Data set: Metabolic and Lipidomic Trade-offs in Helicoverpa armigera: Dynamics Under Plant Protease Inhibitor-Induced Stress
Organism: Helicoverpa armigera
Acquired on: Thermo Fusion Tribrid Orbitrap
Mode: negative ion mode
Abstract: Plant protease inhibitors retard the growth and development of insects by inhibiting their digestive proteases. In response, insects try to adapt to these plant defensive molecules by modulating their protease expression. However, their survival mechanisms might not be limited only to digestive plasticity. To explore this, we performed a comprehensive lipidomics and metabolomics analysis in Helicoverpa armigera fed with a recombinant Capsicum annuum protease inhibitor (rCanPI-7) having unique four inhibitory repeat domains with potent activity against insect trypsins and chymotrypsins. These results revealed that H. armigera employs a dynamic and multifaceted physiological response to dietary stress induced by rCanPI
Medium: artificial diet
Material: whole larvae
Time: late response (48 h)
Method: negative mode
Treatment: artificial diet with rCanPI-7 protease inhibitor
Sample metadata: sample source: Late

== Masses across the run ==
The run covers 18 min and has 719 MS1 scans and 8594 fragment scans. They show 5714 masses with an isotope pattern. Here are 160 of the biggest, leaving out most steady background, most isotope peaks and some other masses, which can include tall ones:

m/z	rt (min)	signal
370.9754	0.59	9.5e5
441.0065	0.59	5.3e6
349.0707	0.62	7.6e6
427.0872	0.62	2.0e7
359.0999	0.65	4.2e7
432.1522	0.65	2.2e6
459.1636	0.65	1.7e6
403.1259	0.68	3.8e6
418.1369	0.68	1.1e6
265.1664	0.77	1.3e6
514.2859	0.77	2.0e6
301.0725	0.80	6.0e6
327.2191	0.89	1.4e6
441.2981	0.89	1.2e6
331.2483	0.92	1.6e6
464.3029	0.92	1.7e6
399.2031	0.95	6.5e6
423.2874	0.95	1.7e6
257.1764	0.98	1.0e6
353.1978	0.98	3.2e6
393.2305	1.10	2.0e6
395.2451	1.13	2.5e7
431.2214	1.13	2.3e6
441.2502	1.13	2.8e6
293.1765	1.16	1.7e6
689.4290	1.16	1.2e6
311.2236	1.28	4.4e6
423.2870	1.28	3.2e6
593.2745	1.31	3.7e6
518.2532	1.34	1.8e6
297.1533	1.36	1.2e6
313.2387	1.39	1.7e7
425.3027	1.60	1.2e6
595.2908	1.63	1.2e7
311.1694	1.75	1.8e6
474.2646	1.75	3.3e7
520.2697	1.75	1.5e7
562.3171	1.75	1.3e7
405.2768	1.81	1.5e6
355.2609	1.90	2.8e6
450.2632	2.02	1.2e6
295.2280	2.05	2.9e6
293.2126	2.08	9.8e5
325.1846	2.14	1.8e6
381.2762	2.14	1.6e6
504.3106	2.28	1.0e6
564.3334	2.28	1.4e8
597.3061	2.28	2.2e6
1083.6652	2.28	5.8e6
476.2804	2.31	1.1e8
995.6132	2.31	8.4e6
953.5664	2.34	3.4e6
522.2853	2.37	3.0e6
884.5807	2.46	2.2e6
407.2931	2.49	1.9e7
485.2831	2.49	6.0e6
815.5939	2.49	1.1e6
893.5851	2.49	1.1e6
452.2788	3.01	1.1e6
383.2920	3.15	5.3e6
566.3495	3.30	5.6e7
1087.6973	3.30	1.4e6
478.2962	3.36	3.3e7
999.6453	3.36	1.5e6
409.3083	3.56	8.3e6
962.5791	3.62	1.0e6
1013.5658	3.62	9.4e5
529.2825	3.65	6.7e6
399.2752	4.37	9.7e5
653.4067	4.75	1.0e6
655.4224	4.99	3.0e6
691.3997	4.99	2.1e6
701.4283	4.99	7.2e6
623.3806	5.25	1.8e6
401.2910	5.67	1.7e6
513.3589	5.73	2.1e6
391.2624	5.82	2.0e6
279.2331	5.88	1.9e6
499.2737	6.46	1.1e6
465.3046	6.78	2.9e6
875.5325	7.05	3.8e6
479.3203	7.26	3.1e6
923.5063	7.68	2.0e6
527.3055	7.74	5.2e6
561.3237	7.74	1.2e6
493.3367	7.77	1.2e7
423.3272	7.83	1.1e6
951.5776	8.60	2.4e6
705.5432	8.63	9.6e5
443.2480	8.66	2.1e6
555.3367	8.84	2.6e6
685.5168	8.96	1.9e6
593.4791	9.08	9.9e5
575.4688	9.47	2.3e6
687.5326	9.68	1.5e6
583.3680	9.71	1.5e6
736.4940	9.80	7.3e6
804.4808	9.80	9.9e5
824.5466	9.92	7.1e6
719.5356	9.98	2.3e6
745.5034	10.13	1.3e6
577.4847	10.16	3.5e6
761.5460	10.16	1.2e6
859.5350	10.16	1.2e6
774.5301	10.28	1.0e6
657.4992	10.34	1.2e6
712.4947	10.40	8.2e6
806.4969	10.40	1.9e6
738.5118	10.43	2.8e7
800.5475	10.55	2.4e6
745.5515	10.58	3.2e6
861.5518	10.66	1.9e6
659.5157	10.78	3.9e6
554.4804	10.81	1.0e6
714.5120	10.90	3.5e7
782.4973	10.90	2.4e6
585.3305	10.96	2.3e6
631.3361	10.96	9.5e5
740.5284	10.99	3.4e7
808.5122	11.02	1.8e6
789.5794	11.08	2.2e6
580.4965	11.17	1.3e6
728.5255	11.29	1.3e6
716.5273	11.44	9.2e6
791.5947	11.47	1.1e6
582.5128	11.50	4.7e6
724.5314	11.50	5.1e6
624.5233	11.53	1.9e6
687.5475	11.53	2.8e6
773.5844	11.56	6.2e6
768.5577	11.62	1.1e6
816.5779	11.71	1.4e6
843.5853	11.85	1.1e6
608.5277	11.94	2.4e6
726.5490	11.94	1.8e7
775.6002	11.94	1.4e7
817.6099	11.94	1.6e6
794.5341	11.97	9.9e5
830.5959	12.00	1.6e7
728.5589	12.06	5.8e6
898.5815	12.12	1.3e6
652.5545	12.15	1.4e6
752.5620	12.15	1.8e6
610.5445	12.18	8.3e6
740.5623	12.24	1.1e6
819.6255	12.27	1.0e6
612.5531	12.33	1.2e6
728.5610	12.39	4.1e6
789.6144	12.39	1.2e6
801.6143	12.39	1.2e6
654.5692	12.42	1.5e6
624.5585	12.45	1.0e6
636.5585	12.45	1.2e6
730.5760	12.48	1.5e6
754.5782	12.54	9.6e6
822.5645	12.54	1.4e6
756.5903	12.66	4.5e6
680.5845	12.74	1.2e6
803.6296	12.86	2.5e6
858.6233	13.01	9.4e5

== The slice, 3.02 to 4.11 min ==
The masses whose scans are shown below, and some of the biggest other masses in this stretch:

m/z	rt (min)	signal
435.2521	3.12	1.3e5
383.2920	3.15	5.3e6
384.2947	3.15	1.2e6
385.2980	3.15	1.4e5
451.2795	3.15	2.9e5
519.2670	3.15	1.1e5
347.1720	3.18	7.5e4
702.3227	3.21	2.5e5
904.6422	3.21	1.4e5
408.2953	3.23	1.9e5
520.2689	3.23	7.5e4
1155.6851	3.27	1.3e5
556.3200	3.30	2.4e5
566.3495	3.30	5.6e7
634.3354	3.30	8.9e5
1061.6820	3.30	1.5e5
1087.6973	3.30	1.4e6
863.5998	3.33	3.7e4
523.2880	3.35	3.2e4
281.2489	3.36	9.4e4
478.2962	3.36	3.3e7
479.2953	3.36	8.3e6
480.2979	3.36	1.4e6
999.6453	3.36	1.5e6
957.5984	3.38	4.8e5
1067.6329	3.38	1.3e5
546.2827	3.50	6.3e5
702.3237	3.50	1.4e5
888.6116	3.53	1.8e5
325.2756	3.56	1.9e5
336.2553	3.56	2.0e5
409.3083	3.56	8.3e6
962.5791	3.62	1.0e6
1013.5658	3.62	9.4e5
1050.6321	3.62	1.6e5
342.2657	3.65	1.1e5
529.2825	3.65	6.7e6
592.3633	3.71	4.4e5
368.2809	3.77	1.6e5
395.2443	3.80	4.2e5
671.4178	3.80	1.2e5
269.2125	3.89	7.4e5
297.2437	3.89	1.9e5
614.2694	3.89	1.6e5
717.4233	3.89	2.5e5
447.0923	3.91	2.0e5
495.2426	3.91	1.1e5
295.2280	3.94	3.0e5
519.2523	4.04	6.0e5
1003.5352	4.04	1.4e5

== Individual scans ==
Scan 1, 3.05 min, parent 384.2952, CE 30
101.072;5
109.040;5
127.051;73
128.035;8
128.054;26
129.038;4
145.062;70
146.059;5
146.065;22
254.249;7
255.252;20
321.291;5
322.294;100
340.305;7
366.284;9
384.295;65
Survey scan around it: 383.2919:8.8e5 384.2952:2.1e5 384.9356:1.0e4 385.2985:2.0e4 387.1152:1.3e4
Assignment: Composition C21H39N2O4-; not identified further. The selected precursor is its M+1 isotope peak.

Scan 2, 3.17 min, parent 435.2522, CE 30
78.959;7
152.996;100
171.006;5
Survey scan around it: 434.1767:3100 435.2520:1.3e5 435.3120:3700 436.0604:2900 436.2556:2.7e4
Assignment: Composition C21H40O7P-; not identified further. May be an in-source fragment. Confidence 1.00.
Assigned peaks: 78.959 O3P-; 152.996 C3H6O5P-; 171.006 C3H8O6P-

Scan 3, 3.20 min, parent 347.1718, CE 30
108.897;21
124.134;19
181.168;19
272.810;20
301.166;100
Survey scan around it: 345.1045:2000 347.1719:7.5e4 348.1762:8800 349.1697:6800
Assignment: Composition C16H27O8-; not identified further. Confidence 0.90.
Assigned peaks: 301.166 C15H25O6- (loss of CH2O2)

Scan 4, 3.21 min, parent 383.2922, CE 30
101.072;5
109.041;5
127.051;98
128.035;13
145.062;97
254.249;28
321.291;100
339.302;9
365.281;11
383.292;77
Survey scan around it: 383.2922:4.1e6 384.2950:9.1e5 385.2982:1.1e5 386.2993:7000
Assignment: Composition C21H39N2O4-; not identified further. Confidence 1.00. Class: Carboxylic acids and derivatives.
Assigned peaks: 101.072 C4H9N2O-; 109.041 C5H5N2O-; 127.051 C5H7N2O2-; 128.035 C5H6NO3-; 145.062 C5H9N2O3-; 254.249 C16H32NO-; 321.291 C20H37N2O- (loss of CH2O3); 339.302 C20H39N2O2- (loss of CO2); 365.281 C21H37N2O3- (loss of H2O); 383.292 C21H39N2O4- (precursor)

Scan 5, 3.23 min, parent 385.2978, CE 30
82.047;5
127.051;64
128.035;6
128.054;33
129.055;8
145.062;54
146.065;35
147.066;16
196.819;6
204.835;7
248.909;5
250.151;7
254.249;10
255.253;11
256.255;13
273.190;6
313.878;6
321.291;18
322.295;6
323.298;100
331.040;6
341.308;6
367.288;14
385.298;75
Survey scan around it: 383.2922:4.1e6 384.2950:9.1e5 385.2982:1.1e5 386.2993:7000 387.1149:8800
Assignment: Neutral losses: H2O to 367.288, C5H7NO3 to 256.255.

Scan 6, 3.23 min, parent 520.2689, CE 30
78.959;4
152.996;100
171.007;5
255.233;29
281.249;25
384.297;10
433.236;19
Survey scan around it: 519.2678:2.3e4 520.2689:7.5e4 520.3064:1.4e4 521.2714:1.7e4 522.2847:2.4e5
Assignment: A weak lead: LPS 18:2, C24H44NO9P, [M-H]-. Confidence 0.65.
Assigned peaks: 78.959 O3P-; 152.996 C3H6O5P-; 171.007 C3H8O6P-; 255.233 C16H31O2-; 281.249 C18H33O2-; 433.236 C21H38O7P- (loss of C3H5NO2)

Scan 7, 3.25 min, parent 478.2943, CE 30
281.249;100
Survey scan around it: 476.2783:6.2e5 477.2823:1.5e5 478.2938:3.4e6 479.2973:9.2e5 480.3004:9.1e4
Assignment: A weak lead: LPE 18:1, C23H46NO7P, [M-H]-. Confidence 0.56.
Assigned peaks: 281.249 C18H33O2-

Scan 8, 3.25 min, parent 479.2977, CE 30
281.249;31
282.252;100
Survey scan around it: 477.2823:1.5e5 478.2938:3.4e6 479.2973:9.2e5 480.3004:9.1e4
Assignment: Composition C23H45NO7P-; not identified further. The selected precursor is its M+1 isotope peak.

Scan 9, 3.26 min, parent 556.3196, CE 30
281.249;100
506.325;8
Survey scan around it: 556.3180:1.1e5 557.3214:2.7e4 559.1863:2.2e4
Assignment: [M+Cl]- of LPC 18:1, C26H52NO7P. Confidence 0.94.
Assigned peaks: 281.249 C18H33O2-

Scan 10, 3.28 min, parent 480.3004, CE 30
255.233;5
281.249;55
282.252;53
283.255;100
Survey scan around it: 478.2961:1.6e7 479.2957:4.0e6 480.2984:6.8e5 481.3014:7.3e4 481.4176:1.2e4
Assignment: A weak lead: LPE 18:1, C23H46NO7P, [M-H]-. The selected precursor is its M+2 isotope peak. Confidence 0.51.

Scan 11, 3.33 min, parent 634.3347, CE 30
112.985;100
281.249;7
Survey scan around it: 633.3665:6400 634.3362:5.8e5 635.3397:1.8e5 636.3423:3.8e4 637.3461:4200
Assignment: Appears at about the same time as scan 9, and together they fit one molecule, C26H52NO7P, as [M+Cl]- there and [M+CF3COO]- here. From this scan alone: Composition C28H54NNaO11P-; not identified further. This ion alone may not settle the call. Confidence 0.92.
Assigned peaks: 112.985 C2H2NaO4-; 281.249 C18H33O2-

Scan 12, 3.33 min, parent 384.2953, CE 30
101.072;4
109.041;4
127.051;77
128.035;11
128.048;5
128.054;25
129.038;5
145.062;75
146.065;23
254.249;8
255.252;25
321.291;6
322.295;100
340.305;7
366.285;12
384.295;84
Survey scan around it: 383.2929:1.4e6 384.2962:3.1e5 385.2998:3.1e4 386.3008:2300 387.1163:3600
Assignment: Composition C21H39N2O4-; not identified further. The selected precursor is its M+1 isotope peak.

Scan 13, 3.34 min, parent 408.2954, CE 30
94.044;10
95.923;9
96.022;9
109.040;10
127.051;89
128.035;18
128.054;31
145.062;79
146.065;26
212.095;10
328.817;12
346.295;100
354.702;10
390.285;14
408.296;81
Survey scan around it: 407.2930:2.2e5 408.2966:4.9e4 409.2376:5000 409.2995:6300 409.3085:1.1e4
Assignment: Composition C23H39N2O4-; not identified further. Confidence 0.97. Class: Carboxylic acids and derivatives. The selected precursor is its M+1 isotope peak.

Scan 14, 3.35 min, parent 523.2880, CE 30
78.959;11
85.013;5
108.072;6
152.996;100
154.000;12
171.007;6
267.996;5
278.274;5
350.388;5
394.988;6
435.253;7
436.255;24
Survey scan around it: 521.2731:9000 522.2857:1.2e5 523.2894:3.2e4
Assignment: Composition C24H45NO9P-; not identified further. The selected precursor is its M+1 isotope peak. Confidence 0.98.

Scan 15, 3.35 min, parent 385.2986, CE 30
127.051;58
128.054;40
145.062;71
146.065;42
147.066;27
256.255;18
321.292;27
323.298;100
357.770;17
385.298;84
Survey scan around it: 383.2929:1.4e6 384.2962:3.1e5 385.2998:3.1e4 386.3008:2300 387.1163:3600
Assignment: Ion formula probably C21H39N2O4-. The selected precursor is its M+2 isotope peak.

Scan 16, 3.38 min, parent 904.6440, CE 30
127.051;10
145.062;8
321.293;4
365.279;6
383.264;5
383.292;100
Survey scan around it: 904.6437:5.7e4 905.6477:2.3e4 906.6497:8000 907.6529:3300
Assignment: Unknown.

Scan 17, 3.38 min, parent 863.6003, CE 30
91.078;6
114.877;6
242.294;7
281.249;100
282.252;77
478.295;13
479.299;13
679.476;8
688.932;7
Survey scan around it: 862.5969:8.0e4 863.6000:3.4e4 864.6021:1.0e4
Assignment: Ion formula probably C49H85NO9P-. The selected precursor is its M+1 isotope peak. Confidence 0.66.

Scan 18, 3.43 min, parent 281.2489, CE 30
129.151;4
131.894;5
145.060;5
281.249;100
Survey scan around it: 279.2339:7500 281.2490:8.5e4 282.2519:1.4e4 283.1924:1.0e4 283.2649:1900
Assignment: Comes out with scan 9, which has this ion among its fragments, so it may be a piece broken off in the ion source. Without that clue: Composition C18H33O2-; not identified further. May be an in-source fragment.

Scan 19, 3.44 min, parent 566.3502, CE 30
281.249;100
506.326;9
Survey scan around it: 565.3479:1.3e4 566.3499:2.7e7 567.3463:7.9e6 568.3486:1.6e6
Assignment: Appears at about the same time as scan 9, and the two masses fit one molecule, C26H52NO7P, as [M+Cl]- there and [M+HCOO]- here. So this ion is probably C27H53NO9P-.
Assigned peaks: 281.249 C18H33O2-; 506.326 C25H49NO7P- (loss of C2H4O2)

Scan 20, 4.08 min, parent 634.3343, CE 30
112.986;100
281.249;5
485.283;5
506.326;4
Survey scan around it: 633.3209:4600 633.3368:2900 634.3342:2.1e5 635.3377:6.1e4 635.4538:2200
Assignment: This mass peaks at the same time as that of scan 9, and together they fit one molecule, C26H52NO7P, as [M+Cl]- there and [M+CF3COO]- here. From this scan alone: Ion formula probably C28H54NNaO11P-. This ion alone may not settle the call. Confidence 0.75.
Assigned peaks: 112.986 C2H2NaO4-; 281.249 C18H33O2-

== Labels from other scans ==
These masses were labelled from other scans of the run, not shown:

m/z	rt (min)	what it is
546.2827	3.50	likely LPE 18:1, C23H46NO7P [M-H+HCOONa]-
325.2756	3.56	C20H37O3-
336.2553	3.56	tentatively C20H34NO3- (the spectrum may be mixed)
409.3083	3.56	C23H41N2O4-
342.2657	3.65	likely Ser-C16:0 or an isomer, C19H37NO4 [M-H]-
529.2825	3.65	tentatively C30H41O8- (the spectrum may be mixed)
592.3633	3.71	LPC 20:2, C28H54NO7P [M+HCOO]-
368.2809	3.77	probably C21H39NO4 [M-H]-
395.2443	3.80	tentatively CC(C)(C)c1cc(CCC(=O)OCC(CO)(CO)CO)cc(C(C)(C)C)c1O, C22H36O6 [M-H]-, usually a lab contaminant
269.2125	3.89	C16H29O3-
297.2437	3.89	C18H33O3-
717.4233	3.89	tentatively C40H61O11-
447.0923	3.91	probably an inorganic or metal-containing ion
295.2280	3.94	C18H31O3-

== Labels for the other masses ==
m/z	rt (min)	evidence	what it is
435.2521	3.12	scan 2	C21H40O7P-
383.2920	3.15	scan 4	C21H39N2O4-
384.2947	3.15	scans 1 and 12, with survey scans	probably an isotope peak of 383.2920
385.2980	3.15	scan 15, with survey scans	probably an isotope peak of 383.2920
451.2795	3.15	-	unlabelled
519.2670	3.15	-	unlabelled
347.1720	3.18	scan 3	C16H27O8-
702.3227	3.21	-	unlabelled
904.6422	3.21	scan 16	unlabelled
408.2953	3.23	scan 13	perhaps an isotope peak of C23H39N2O4-
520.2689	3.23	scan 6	tentatively LPS 18:2, C24H44NO9P [M-H]-
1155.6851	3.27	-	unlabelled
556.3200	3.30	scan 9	LPC 18:1, C26H52NO7P [M+Cl]-
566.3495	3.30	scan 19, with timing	probably [M+HCOO]- of the molecule that gives 556.3200 (LPC 18:1)
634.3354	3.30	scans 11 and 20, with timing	probably C28H54NNaO11P-, though it may just be [M+CF3COO]- of the molecule that gives 556.3200 (LPC 18:1)
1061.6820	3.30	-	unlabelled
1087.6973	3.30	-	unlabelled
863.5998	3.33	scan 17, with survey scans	probably an isotope peak of 862.5960
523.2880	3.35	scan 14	perhaps an isotope peak of C24H45NO9P-
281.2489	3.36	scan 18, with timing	C18H33O2-, probably an in-source fragment of the molecule that gives 556.3200 (LPC 18:1)
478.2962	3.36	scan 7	tentatively LPE 18:1, C23H46NO7P [M-H]-
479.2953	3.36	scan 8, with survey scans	probably an isotope peak of 478.2962
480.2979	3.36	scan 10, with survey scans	probably an isotope peak of 478.2962
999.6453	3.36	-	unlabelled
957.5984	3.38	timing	probably [2M-H]- of the molecule that gives 478.2962 (tentatively LPE 18:1)
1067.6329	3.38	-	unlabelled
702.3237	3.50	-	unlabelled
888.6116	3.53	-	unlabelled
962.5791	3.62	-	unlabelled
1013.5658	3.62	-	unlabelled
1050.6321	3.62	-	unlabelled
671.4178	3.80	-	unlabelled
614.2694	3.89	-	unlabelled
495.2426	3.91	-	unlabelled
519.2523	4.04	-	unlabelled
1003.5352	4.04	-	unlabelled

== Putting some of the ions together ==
- At 3.30 min, 3 masses probably come from one molecule, LPC 18:1 (C26H52NO7P): 556.3200 [M+Cl]-, 566.3495 [M+HCOO]- and 281.2489 fragment.
- At 3.36 min, 2 masses probably come from one molecule, tentatively LPE 18:1 (C23H46NO7P): 478.2962 [M-H]- and 957.5984 [2M-H]-.